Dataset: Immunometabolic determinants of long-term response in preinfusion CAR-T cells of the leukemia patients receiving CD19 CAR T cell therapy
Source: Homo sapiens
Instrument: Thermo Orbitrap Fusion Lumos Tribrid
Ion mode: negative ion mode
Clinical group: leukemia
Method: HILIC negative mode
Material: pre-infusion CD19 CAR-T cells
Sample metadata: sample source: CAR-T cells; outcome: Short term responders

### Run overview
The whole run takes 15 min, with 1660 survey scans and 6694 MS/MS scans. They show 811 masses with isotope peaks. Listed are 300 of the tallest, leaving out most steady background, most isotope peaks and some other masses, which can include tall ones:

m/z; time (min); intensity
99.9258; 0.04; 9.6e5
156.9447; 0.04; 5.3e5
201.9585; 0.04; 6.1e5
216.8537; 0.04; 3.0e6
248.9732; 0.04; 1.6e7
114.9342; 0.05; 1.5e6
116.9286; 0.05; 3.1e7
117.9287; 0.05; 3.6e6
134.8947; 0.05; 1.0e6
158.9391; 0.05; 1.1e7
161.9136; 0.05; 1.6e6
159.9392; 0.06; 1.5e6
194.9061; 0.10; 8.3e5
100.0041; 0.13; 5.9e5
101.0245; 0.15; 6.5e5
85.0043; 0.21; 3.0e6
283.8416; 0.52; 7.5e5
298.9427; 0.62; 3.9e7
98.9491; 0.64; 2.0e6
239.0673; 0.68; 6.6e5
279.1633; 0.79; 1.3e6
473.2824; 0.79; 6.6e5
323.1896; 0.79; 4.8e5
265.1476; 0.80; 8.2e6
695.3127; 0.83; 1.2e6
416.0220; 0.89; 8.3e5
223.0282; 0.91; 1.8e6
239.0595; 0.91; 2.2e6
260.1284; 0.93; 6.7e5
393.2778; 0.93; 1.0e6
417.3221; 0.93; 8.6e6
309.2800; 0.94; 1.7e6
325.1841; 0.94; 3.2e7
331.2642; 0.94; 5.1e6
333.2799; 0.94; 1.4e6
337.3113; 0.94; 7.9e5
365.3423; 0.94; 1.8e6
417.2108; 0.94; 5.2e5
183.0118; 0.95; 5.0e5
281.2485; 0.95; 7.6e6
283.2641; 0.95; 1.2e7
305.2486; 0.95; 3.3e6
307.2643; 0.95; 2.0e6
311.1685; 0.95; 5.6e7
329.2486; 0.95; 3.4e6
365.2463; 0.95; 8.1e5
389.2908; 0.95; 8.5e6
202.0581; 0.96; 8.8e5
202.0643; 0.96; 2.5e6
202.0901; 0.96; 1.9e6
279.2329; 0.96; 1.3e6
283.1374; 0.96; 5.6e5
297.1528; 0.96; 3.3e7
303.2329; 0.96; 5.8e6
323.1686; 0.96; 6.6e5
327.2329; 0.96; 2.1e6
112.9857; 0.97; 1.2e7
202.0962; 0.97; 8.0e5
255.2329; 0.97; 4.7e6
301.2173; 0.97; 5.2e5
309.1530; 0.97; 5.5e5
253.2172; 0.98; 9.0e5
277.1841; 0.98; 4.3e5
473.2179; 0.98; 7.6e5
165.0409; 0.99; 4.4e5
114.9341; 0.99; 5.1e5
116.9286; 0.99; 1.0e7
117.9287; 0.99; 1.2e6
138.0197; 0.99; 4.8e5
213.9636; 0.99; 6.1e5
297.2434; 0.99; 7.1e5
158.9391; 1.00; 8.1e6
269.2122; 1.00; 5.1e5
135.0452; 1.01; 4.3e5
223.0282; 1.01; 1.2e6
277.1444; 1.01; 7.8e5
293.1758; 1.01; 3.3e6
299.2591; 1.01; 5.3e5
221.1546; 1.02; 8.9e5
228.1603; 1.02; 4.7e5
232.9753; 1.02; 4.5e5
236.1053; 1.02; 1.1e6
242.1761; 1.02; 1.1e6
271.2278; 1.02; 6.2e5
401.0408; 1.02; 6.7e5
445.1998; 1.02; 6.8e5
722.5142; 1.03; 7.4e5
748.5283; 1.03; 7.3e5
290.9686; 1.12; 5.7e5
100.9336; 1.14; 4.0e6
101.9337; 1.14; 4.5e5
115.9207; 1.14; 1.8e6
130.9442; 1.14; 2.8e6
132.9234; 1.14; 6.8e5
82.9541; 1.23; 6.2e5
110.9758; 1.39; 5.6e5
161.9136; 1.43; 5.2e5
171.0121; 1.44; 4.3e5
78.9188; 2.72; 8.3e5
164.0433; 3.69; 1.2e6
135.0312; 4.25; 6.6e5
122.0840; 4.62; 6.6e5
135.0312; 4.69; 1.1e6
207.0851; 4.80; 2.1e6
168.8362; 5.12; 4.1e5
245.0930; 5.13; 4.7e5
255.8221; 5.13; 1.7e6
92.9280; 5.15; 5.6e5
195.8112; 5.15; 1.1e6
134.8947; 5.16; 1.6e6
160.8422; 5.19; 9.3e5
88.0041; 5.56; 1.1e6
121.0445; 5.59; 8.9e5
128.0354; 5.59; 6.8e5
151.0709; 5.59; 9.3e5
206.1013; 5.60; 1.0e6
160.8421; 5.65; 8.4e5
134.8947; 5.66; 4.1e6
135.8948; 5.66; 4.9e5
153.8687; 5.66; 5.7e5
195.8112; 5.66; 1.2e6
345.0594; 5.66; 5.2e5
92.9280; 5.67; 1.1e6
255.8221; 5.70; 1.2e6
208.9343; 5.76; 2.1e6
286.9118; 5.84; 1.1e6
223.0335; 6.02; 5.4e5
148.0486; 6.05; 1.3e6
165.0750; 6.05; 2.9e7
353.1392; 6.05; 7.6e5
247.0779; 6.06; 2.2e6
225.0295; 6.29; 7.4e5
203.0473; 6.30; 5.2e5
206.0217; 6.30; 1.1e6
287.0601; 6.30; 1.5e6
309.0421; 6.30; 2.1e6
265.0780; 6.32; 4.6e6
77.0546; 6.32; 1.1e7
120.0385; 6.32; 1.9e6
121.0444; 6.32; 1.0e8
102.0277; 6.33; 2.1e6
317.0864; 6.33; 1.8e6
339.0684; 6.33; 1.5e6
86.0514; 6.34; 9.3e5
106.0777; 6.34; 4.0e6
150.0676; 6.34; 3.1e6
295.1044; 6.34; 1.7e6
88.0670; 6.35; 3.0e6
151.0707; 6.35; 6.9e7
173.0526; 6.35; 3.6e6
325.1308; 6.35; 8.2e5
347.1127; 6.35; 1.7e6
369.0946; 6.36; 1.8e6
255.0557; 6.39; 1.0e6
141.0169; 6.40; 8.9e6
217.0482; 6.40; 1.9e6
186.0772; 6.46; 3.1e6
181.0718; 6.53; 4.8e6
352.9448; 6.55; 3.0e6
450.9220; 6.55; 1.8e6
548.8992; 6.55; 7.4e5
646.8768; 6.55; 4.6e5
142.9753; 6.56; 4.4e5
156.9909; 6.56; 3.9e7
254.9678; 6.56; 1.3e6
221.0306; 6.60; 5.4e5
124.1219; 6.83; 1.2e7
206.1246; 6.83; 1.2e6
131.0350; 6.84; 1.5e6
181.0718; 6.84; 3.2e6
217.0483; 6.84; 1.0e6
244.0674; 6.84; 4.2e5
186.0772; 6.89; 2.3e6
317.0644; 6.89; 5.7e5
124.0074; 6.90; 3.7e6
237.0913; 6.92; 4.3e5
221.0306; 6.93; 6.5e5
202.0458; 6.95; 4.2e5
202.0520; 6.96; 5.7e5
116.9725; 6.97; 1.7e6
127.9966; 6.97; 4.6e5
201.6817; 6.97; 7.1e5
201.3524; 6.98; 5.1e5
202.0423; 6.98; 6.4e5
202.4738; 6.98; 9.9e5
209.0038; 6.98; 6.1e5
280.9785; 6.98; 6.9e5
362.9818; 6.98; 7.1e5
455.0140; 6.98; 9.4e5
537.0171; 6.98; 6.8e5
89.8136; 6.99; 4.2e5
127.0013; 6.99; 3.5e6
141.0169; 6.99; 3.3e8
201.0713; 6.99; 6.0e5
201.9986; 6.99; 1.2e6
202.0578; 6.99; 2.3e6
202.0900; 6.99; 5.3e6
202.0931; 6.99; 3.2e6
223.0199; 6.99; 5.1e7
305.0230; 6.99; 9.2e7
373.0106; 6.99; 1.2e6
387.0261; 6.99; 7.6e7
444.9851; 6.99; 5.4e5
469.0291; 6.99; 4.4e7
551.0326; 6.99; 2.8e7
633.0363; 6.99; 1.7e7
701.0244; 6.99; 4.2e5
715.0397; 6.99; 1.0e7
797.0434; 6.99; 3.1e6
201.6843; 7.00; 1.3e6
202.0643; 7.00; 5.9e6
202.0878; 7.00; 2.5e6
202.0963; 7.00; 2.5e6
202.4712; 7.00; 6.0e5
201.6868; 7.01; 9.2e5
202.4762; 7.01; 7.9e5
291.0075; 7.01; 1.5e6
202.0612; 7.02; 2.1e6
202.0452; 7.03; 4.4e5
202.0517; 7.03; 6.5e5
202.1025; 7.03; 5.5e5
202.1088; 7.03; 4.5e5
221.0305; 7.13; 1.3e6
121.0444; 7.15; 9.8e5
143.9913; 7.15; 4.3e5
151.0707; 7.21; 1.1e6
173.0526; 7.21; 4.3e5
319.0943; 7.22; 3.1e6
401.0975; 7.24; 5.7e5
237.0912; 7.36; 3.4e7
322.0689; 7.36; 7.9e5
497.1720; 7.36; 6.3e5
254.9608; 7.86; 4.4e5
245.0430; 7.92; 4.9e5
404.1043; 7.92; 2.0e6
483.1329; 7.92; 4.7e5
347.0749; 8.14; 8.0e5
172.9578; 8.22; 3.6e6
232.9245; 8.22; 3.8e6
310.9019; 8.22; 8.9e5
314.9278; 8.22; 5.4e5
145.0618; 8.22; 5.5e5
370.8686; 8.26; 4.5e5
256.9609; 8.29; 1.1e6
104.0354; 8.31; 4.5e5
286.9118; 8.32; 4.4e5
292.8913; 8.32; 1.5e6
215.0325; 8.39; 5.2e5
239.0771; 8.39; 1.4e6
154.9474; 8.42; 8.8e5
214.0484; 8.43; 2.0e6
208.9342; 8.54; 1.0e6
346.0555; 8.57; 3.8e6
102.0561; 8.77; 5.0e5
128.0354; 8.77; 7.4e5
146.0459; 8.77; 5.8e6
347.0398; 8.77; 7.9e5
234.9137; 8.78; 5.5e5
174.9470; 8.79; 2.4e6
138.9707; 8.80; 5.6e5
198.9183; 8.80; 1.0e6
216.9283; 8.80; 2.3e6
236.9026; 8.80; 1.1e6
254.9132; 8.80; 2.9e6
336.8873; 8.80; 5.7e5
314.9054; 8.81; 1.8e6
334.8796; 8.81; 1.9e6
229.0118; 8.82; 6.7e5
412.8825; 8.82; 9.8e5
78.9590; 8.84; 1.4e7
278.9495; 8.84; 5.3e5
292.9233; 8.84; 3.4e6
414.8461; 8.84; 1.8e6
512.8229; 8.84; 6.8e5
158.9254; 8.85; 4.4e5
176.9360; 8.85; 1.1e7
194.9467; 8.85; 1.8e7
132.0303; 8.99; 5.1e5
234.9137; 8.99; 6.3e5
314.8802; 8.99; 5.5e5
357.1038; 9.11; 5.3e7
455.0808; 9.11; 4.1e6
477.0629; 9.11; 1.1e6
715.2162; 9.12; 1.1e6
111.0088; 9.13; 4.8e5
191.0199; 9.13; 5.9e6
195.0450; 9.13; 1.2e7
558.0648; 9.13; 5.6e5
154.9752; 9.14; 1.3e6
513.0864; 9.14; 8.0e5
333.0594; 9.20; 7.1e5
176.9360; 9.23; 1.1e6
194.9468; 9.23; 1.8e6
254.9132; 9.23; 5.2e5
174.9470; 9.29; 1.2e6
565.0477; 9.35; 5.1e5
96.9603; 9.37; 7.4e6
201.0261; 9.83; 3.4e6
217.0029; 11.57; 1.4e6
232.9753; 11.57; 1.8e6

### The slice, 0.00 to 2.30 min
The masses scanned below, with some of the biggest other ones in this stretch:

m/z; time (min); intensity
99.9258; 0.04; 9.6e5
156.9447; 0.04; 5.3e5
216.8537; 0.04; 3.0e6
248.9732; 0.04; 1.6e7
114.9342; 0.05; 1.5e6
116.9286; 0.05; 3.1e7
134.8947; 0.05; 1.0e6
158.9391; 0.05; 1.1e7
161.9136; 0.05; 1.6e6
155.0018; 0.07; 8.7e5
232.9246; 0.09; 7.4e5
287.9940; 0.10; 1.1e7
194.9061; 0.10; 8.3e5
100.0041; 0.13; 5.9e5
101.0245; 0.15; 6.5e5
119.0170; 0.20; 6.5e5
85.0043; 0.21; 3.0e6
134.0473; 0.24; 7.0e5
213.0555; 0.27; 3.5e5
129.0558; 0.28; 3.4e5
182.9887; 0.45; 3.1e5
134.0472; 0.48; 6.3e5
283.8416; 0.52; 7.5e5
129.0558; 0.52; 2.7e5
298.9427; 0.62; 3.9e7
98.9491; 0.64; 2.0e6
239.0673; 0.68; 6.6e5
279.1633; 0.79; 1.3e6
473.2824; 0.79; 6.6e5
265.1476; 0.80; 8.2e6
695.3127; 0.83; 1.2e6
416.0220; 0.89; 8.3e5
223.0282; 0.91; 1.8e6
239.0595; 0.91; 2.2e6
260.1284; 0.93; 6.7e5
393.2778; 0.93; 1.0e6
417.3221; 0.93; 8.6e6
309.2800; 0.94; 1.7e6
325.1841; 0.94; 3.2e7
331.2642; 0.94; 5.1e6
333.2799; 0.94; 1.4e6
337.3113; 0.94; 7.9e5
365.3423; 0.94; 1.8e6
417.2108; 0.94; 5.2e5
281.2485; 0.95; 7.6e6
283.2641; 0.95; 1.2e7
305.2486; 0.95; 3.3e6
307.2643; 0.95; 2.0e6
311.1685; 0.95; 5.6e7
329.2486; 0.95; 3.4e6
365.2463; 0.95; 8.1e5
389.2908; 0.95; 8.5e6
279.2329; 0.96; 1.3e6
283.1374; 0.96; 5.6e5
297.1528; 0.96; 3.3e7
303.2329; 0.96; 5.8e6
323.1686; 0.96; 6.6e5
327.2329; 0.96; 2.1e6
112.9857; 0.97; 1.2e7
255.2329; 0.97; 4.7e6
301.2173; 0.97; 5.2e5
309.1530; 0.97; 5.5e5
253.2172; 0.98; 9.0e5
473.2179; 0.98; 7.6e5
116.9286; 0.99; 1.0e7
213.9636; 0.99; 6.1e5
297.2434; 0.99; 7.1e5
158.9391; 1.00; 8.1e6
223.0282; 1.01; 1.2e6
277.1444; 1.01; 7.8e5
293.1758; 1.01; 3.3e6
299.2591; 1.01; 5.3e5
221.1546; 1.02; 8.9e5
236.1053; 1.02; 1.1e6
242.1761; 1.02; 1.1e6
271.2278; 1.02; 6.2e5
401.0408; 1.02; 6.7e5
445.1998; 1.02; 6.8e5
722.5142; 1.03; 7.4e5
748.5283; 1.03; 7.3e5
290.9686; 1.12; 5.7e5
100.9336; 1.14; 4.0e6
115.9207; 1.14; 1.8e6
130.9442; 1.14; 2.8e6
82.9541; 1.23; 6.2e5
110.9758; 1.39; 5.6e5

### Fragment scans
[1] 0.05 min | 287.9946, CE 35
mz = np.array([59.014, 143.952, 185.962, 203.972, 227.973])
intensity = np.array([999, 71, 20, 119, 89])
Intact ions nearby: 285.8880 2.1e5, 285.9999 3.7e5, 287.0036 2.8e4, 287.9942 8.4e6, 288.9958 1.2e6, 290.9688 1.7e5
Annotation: Tentative formulas, best first: C8H8N3O5P2- 0.62. The first would be C8H9N3O5P2 as [M-H]-. Assuming C8H8N3O5P2-: fragment formulas: 227.973 C6H4N3O3P2-, 203.972 C4H4N3O3P2-, 59.014 C2H3O2-.

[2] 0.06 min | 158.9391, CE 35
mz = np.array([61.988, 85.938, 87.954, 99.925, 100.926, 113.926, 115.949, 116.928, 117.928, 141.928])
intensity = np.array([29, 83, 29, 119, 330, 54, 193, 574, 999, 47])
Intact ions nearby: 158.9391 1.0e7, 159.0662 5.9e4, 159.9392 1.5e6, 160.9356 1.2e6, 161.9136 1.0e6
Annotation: Likely inorganic or metal-containing ion.

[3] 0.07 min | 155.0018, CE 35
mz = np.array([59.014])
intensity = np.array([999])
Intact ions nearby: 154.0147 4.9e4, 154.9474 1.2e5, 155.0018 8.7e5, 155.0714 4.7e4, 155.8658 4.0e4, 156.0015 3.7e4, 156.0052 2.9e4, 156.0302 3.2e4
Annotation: Best ion formula, uncertain: C3H7O5S-. This spectrum alone may not be enough to confirm it.
Structure candidates for C3H8O5S [M-H]-, most likely first: LLQ, O=S(=O)(O)CC(O)CO, p=45% | 2,2-dihydroxypropane-1-sulfonic acid, CC(O)(O)CS(=O)(=O)O, p=3% | other, p=52%

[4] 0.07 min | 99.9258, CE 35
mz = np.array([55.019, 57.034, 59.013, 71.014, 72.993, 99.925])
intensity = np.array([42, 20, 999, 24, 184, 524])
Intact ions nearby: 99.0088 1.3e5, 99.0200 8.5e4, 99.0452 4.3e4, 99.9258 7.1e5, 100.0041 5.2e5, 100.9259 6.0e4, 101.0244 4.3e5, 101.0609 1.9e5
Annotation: Unassigned.

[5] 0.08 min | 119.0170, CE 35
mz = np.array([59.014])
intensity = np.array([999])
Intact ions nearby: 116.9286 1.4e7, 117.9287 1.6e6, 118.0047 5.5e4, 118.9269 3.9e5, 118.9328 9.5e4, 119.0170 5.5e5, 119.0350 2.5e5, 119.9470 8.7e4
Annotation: Ion C4H7O2S-, likely [M-H]- of C4H8O2S; structure open. The spectrum may be mixed.
Structure candidates for C4H8O2S [M-H]-, most likely first: 3-(Methylthio)propionic acid, CSCCC(=O)O, p=27% | other, p=73%

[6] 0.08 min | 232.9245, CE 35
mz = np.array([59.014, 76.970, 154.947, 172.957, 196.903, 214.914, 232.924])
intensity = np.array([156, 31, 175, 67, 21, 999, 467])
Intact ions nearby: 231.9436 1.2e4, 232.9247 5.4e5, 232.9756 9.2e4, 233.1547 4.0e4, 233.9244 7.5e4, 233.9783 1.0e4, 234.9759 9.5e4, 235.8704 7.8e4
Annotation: Likely inorganic or metal-containing ion.

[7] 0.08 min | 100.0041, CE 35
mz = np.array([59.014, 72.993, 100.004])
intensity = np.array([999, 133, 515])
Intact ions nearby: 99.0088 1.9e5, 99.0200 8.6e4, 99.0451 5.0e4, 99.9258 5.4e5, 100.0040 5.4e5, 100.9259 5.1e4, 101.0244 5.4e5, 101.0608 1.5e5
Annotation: Ion C3H2NO3-, likely [M-H]- of C3H3NO3; structure open. The spectrum may be mixed.

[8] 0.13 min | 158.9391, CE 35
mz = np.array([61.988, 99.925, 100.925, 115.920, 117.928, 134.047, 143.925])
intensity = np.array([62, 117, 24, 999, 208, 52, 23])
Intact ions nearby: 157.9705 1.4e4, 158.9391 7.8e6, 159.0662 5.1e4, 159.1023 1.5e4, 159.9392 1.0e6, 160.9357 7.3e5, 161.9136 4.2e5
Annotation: Likely inorganic or metal-containing ion.

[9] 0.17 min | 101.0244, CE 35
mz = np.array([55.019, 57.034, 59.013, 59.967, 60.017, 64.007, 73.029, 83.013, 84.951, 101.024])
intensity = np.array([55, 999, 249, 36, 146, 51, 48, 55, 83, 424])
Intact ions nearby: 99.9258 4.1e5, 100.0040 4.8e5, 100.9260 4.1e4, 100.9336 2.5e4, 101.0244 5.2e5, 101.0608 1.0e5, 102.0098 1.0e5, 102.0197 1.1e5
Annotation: Fragment formulas: 59.013 C2H3O2-, 57.034 C3H5O-. Ion formula C4H5O3-; adduct and structure open.

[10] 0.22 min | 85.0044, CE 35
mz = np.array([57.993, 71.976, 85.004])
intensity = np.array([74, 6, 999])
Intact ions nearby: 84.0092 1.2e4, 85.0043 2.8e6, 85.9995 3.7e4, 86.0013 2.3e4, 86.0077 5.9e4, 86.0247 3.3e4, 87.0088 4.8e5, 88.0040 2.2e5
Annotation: Ion C2HN2O2-, likely [M-H]- of C2H2N2O2; structure open.

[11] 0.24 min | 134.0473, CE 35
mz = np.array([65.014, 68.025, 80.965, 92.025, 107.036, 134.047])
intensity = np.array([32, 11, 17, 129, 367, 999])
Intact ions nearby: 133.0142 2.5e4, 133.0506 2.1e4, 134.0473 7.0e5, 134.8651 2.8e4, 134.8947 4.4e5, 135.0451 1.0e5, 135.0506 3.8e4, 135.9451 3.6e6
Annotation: Losses: CHN (hydrogen cyanide) to 107.036. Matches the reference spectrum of Adenine. Formula C5H5N5, ion [M-H]-, structure Nc1ncnc2[nH]cnc12.

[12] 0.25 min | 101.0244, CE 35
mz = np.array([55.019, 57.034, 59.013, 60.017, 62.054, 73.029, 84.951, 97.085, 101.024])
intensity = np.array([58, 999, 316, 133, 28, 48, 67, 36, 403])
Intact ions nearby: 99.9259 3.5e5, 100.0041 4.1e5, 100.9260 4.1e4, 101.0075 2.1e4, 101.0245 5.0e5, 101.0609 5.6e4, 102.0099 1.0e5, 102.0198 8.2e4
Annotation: Fragment formulas: 59.013 C2H3O2-, 57.034 C3H5O-, 55.019 C3H3O-. Ion formula C4H5O3-; adduct and structure open.

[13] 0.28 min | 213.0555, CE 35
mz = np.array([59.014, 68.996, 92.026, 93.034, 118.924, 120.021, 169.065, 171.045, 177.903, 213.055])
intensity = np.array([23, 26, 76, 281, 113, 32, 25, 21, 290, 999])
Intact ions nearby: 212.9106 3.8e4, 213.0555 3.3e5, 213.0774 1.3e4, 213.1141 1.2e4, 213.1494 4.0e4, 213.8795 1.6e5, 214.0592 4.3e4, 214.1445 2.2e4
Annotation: Peaks explained: 171.045 C11H7O2-, 169.065 C12H9O-, 93.034 C6H5O-, 59.014 C2H3O2-. Ion C13H9O3-, likely [M-H]- of C13H10O3; structure open.

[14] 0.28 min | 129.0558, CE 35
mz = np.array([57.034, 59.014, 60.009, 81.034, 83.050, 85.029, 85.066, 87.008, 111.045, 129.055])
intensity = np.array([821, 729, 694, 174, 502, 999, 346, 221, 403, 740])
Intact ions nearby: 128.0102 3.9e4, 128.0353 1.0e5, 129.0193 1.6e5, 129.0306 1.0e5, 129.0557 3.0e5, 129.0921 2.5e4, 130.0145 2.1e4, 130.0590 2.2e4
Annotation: Fragments: 85.029 C4H5O2-, 57.034 C3H5O-. Ion formula C6H9O3-; adduct and structure open.

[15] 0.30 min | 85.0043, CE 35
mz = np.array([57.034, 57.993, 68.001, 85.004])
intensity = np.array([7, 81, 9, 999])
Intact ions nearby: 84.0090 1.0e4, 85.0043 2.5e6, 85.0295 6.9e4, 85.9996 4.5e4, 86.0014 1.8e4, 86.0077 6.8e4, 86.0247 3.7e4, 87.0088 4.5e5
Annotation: Ion C2HN2O2-, likely [M-H]- of C2H2N2O2; structure open.

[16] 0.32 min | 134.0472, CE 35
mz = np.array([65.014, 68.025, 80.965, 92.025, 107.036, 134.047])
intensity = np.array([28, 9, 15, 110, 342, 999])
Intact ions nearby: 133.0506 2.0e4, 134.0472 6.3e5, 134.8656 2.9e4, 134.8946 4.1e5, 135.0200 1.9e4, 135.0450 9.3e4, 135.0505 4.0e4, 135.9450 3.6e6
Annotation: Assigned product ions: 107.036 C4H3N4-, 92.025 C4H2N3-, 65.014 C3HN2-. Adenine, Nc1nc[nH]c2ncnc1-2; C5H5N5, [M-H]-. No standard was run.
Structure candidates for C5H5N5 [M-H]-, most likely first: Adenine, Nc1nc[nH]c2ncnc1-2, p=95% | other, p=5%

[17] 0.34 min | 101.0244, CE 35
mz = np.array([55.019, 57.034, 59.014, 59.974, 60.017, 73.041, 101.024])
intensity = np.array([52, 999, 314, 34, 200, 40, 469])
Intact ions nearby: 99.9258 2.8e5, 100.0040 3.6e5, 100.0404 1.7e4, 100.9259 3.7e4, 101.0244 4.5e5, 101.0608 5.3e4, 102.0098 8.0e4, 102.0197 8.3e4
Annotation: Ion formula C4H5O3-; adduct and structure open.

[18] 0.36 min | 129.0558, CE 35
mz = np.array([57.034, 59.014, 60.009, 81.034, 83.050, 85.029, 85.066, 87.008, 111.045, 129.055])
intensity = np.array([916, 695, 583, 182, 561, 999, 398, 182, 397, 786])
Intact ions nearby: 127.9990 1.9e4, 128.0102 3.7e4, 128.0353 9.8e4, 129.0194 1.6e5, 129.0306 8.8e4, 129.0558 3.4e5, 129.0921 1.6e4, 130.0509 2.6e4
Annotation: Assigned ions: 85.029 C4H5O2-, 57.034 C3H5O-. Ion formula C6H9O3-; adduct and structure open.

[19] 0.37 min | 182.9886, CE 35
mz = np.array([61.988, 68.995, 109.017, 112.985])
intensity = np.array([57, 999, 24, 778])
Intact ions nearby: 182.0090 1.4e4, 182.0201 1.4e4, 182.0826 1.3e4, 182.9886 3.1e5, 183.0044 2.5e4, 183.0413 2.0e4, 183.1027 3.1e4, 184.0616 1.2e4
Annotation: Fragments: 112.985 C2F3O2-, 68.995 CF3-. Ion formula C3HF6O2-; adduct and structure open. Class: Organooxygen compounds.

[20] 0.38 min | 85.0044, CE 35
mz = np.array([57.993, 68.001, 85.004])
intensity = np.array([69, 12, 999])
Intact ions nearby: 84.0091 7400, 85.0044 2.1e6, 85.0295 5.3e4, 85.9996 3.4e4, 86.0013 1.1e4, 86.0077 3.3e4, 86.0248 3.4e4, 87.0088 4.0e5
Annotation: Ion C2HN2O2-, likely [M-H]- of C2H2N2O2; structure open.
Structure candidates for C2H2N2O2 [M-H]-, most likely first: 1-cyano-N-hydroxyformamide, N#CC(=O)NO, p=50% | Furoxan, [O-][n+]1ccno1, p=7% | other, p=43%

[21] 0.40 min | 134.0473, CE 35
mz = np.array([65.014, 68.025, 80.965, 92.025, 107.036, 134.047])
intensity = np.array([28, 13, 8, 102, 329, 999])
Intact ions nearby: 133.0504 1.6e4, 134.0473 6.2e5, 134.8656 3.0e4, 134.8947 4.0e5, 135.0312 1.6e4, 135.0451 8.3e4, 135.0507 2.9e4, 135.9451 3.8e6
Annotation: Neutral losses: CHN (hydrogen cyanide) to 107.036. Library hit: Adenine; C5H5N5; [M-H]-; Nc1ncnc2[nH]cnc12. Stereochemistry is not determined.

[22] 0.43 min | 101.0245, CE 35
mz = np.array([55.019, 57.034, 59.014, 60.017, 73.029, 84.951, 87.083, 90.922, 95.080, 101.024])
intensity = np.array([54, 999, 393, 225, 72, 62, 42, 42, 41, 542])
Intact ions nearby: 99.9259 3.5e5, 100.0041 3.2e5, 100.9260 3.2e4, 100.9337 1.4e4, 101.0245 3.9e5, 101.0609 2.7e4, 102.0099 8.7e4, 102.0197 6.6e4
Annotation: Assigned product ions: 73.029 C3H5O2-, 59.014 C2H3O2-, 57.034 C3H5O-, 55.019 C3H3O-. Ion formula C4H5O3-; adduct and structure open.

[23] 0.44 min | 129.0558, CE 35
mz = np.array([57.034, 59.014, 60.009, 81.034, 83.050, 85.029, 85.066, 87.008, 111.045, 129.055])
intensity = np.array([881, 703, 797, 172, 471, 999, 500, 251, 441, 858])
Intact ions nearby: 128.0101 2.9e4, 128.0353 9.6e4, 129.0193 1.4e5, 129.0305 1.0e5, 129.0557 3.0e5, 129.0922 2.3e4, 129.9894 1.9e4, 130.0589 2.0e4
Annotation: Peaks explained: 85.029 C4H5O2-, 59.014 C2H3O2-, 57.034 C3H5O-. Ion formula C6H9O3-; adduct and structure open.

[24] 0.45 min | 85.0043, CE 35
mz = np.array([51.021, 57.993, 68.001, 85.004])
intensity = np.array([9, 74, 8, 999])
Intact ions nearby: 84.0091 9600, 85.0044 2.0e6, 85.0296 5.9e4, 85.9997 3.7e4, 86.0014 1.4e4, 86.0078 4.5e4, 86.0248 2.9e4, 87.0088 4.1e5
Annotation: Ion C2HN2O2-, likely [M-H]- of C2H2N2O2; structure open.

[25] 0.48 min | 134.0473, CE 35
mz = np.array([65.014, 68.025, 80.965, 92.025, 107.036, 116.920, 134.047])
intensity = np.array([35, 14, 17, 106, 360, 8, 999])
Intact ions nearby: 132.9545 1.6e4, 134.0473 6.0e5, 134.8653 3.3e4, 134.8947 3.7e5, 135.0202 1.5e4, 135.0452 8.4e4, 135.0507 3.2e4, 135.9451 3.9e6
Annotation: Peaks explained: 107.036 C4H3N4-, 92.025 C4H2N3-, 65.014 C3HN2-. Adenine, Nc1nc[nH]c2ncnc1-2; C5H5N5, [M-H]-. No standard was run.
Structure candidates for C5H5N5 [M-H]-, most likely first: Adenine, Nc1nc[nH]c2ncnc1-2, p=95% | other, p=5%

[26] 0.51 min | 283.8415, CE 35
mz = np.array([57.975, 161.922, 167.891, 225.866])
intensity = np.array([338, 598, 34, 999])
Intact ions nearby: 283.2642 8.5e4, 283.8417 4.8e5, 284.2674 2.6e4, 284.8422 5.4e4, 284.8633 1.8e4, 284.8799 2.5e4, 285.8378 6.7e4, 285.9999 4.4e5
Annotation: Likely inorganic or metal-containing ion.

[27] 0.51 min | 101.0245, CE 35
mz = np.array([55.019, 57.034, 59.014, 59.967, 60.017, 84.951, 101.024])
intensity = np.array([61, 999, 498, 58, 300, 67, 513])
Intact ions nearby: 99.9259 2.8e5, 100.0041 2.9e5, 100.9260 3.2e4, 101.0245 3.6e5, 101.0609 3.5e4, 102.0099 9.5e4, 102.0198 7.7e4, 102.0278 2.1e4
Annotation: Fragments: 59.014 C2H3O2-, 57.034 C3H5O-, 55.019 C3H3O-. Ion formula C4H5O3-; adduct and structure open.

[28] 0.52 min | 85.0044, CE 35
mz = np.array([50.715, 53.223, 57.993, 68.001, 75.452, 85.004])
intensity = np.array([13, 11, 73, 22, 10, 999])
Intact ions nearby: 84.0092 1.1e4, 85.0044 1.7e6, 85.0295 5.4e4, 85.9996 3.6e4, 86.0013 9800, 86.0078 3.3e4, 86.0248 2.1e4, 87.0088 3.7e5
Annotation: Ion C2HN2O2-, likely [M-H]- of C2H2N2O2; structure open.
Structure candidates for C2H2N2O2 [M-H]-, most likely first: 1-cyano-N-hydroxyformamide, N#CC(=O)NO, p=50% | Furoxan, [O-][n+]1ccno1, p=7% | other, p=43%

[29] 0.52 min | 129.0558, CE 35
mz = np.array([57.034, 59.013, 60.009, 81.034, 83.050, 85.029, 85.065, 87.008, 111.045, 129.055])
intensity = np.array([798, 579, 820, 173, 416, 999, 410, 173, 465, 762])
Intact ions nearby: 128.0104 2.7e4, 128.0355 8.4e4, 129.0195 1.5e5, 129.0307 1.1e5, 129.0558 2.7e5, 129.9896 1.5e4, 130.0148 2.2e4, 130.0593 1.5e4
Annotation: Fragments: 111.045 C6H7O2-, 85.065 C5H9O-, 85.029 C4H5O2-, 83.050 C5H7O-, 59.013 C2H3O2-, 57.034 C3H5O-. Ion formula C6H9O3-; adduct and structure open.

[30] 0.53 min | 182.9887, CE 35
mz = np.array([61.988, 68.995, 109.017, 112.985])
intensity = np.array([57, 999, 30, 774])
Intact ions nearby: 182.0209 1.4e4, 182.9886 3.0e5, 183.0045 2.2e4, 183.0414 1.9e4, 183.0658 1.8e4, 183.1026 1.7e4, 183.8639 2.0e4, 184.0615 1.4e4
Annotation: Fragments: 112.985 C2F3O2-, 68.995 CF3-. Ion formula C3HF6O2-; adduct and structure open.

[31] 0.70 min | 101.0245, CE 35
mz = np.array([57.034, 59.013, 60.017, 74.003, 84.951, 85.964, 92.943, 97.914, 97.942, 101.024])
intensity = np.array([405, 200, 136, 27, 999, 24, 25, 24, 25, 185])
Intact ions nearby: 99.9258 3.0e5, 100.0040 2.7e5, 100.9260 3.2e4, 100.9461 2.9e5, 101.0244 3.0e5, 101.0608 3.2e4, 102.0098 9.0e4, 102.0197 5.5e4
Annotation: Assigned ions: 59.013 C2H3O2-, 57.034 C3H5O-. Ion formula C4H5O3-; adduct and structure open. The spectrum may be mixed.

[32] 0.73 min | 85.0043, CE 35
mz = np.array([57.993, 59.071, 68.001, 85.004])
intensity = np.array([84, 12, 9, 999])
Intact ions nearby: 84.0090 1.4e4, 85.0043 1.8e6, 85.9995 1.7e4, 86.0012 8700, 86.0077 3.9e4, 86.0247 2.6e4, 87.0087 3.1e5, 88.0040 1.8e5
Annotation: Ion C2HN2O2-, likely [M-H]- of C2H2N2O2; structure open.
Structure candidates for C2H2N2O2 [M-H]-, most likely first: 1-cyano-N-hydroxyformamide, N#CC(=O)NO, p=25% | other, p=75%

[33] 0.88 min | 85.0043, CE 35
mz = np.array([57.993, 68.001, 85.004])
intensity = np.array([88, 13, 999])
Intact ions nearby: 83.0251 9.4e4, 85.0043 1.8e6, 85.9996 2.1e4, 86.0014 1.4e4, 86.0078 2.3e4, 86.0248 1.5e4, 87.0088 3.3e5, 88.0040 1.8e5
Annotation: Ion C2HN2O2-, likely [M-H]- of C2H2N2O2; structure open.
Structure candidates for C2H2N2O2 [M-H]-, most likely first: 1-cyano-N-hydroxyformamide, N#CC(=O)NO, p=50% | Furoxan, [O-][n+]1ccno1, p=7% | other, p=43%

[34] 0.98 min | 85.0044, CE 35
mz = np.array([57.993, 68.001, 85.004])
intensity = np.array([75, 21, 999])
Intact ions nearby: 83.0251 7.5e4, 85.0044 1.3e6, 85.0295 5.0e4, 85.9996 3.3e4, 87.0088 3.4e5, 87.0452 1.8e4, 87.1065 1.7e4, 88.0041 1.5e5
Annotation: Ion C2HN2O2-, likely [M-H]- of C2H2N2O2; structure open.
Structure candidates for C2H2N2O2 [M-H]-, most likely first: 1-cyano-N-hydroxyformamide, N#CC(=O)NO, p=50% | Furoxan, [O-][n+]1ccno1, p=7% | other, p=43%

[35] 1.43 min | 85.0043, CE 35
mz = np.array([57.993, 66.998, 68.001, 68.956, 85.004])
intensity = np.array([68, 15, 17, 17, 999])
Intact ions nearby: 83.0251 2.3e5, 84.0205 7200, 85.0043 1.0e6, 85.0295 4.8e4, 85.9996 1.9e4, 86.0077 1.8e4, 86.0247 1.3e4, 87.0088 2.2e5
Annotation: Ion C2HN2O2-, likely [M-H]- of C2H2N2O2; structure open.

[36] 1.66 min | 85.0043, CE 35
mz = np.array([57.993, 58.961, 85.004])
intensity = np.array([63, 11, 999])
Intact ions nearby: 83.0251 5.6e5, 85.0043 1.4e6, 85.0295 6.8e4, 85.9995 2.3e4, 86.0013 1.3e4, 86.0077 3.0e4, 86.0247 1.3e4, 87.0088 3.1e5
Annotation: Ion C2HN2O2-, likely [M-H]- of C2H2N2O2; structure open. This scan alone may not settle the call.

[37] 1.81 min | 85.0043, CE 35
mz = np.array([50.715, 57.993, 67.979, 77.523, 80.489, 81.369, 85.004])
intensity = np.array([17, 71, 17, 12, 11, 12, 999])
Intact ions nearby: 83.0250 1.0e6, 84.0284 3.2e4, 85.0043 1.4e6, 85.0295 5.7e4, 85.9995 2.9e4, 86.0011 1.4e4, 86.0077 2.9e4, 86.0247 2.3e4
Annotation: Ion C2HN2O2-, likely [M-H]- of C2H2N2O2; structure open. This scan alone may not settle the call.
Structure candidates for C2H2N2O2 [M-H]-, most likely first: 1-cyano-N-hydroxyformamide, N#CC(=O)NO, p=23% | Oc1cnno1, p=4% | Furoxan, [O-][n+]1ccno1, p=4% | other, p=69%

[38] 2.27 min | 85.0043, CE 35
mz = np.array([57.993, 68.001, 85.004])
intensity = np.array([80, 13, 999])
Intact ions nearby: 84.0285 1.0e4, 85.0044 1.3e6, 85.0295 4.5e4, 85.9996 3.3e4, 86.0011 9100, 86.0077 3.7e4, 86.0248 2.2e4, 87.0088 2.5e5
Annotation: Ion C2HN2O2-, likely [M-H]- of C2H2N2O2; structure open.
Structure candidates for C2H2N2O2 [M-H]-, most likely first: 1-cyano-N-hydroxyformamide, N#CC(=O)NO, p=50% | Furoxan, [O-][n+]1ccno1, p=7% | other, p=43%

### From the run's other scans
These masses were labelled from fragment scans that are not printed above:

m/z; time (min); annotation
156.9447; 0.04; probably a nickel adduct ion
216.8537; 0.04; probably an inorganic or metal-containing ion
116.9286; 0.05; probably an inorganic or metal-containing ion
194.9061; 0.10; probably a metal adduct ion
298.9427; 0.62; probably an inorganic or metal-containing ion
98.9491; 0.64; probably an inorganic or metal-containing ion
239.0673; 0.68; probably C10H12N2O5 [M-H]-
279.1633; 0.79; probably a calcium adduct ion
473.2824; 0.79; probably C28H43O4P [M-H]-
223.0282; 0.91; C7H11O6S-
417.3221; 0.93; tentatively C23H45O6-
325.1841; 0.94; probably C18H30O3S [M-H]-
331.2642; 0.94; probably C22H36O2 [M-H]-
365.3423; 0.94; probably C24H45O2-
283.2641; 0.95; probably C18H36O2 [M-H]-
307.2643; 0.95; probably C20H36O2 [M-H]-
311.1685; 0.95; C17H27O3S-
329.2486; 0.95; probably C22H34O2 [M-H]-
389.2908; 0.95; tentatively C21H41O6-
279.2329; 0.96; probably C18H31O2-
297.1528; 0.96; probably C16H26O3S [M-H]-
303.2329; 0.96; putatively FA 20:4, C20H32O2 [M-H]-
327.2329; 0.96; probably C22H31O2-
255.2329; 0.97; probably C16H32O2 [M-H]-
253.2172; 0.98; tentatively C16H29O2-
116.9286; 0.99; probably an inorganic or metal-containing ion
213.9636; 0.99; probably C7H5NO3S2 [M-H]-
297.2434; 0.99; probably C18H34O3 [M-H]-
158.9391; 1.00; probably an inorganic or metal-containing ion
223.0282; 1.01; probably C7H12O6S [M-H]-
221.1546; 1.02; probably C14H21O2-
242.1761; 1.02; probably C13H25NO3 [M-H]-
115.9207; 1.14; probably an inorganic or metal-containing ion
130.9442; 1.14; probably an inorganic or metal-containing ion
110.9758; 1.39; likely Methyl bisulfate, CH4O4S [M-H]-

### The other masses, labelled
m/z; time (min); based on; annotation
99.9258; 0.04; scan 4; unknown
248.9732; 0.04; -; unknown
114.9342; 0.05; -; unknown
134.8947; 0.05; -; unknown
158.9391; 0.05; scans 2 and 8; probably an inorganic or metal-containing ion
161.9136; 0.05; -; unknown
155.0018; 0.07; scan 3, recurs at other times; tentatively C3H7O5S- (perhaps background, or a peak's tail)
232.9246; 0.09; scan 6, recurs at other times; probably an inorganic or metal-containing ion (perhaps background, or a peak's tail)
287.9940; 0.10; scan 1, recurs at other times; unknown (perhaps background, or a peak's tail)
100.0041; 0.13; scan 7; probably C3H3NO3 [M-H]- (the spectrum may be mixed)
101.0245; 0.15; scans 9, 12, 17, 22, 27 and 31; C4H5O3-
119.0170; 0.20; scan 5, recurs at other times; probably C4H8O2S [M-H]- (the spectrum may be mixed) (perhaps background, or a peak's tail)
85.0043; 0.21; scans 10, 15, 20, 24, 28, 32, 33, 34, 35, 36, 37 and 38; probably C2H2N2O2 [M-H]-
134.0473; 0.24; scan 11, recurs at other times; putatively Adenine, C5H5N5 [M-H]- (perhaps background, or a peak's tail)
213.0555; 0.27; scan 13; probably C13H10O3 [M-H]-
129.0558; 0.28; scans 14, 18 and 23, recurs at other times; C6H9O3- (perhaps background, or a peak's tail)
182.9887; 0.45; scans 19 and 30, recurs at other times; C3HF6O2- (perhaps background, or a peak's tail)
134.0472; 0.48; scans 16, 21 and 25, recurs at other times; Adenine, C5H5N5 [M-H]- (perhaps background, or a peak's tail)
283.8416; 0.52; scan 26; probably an inorganic or metal-containing ion
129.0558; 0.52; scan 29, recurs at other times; C6H9O3- (perhaps background, or a peak's tail)
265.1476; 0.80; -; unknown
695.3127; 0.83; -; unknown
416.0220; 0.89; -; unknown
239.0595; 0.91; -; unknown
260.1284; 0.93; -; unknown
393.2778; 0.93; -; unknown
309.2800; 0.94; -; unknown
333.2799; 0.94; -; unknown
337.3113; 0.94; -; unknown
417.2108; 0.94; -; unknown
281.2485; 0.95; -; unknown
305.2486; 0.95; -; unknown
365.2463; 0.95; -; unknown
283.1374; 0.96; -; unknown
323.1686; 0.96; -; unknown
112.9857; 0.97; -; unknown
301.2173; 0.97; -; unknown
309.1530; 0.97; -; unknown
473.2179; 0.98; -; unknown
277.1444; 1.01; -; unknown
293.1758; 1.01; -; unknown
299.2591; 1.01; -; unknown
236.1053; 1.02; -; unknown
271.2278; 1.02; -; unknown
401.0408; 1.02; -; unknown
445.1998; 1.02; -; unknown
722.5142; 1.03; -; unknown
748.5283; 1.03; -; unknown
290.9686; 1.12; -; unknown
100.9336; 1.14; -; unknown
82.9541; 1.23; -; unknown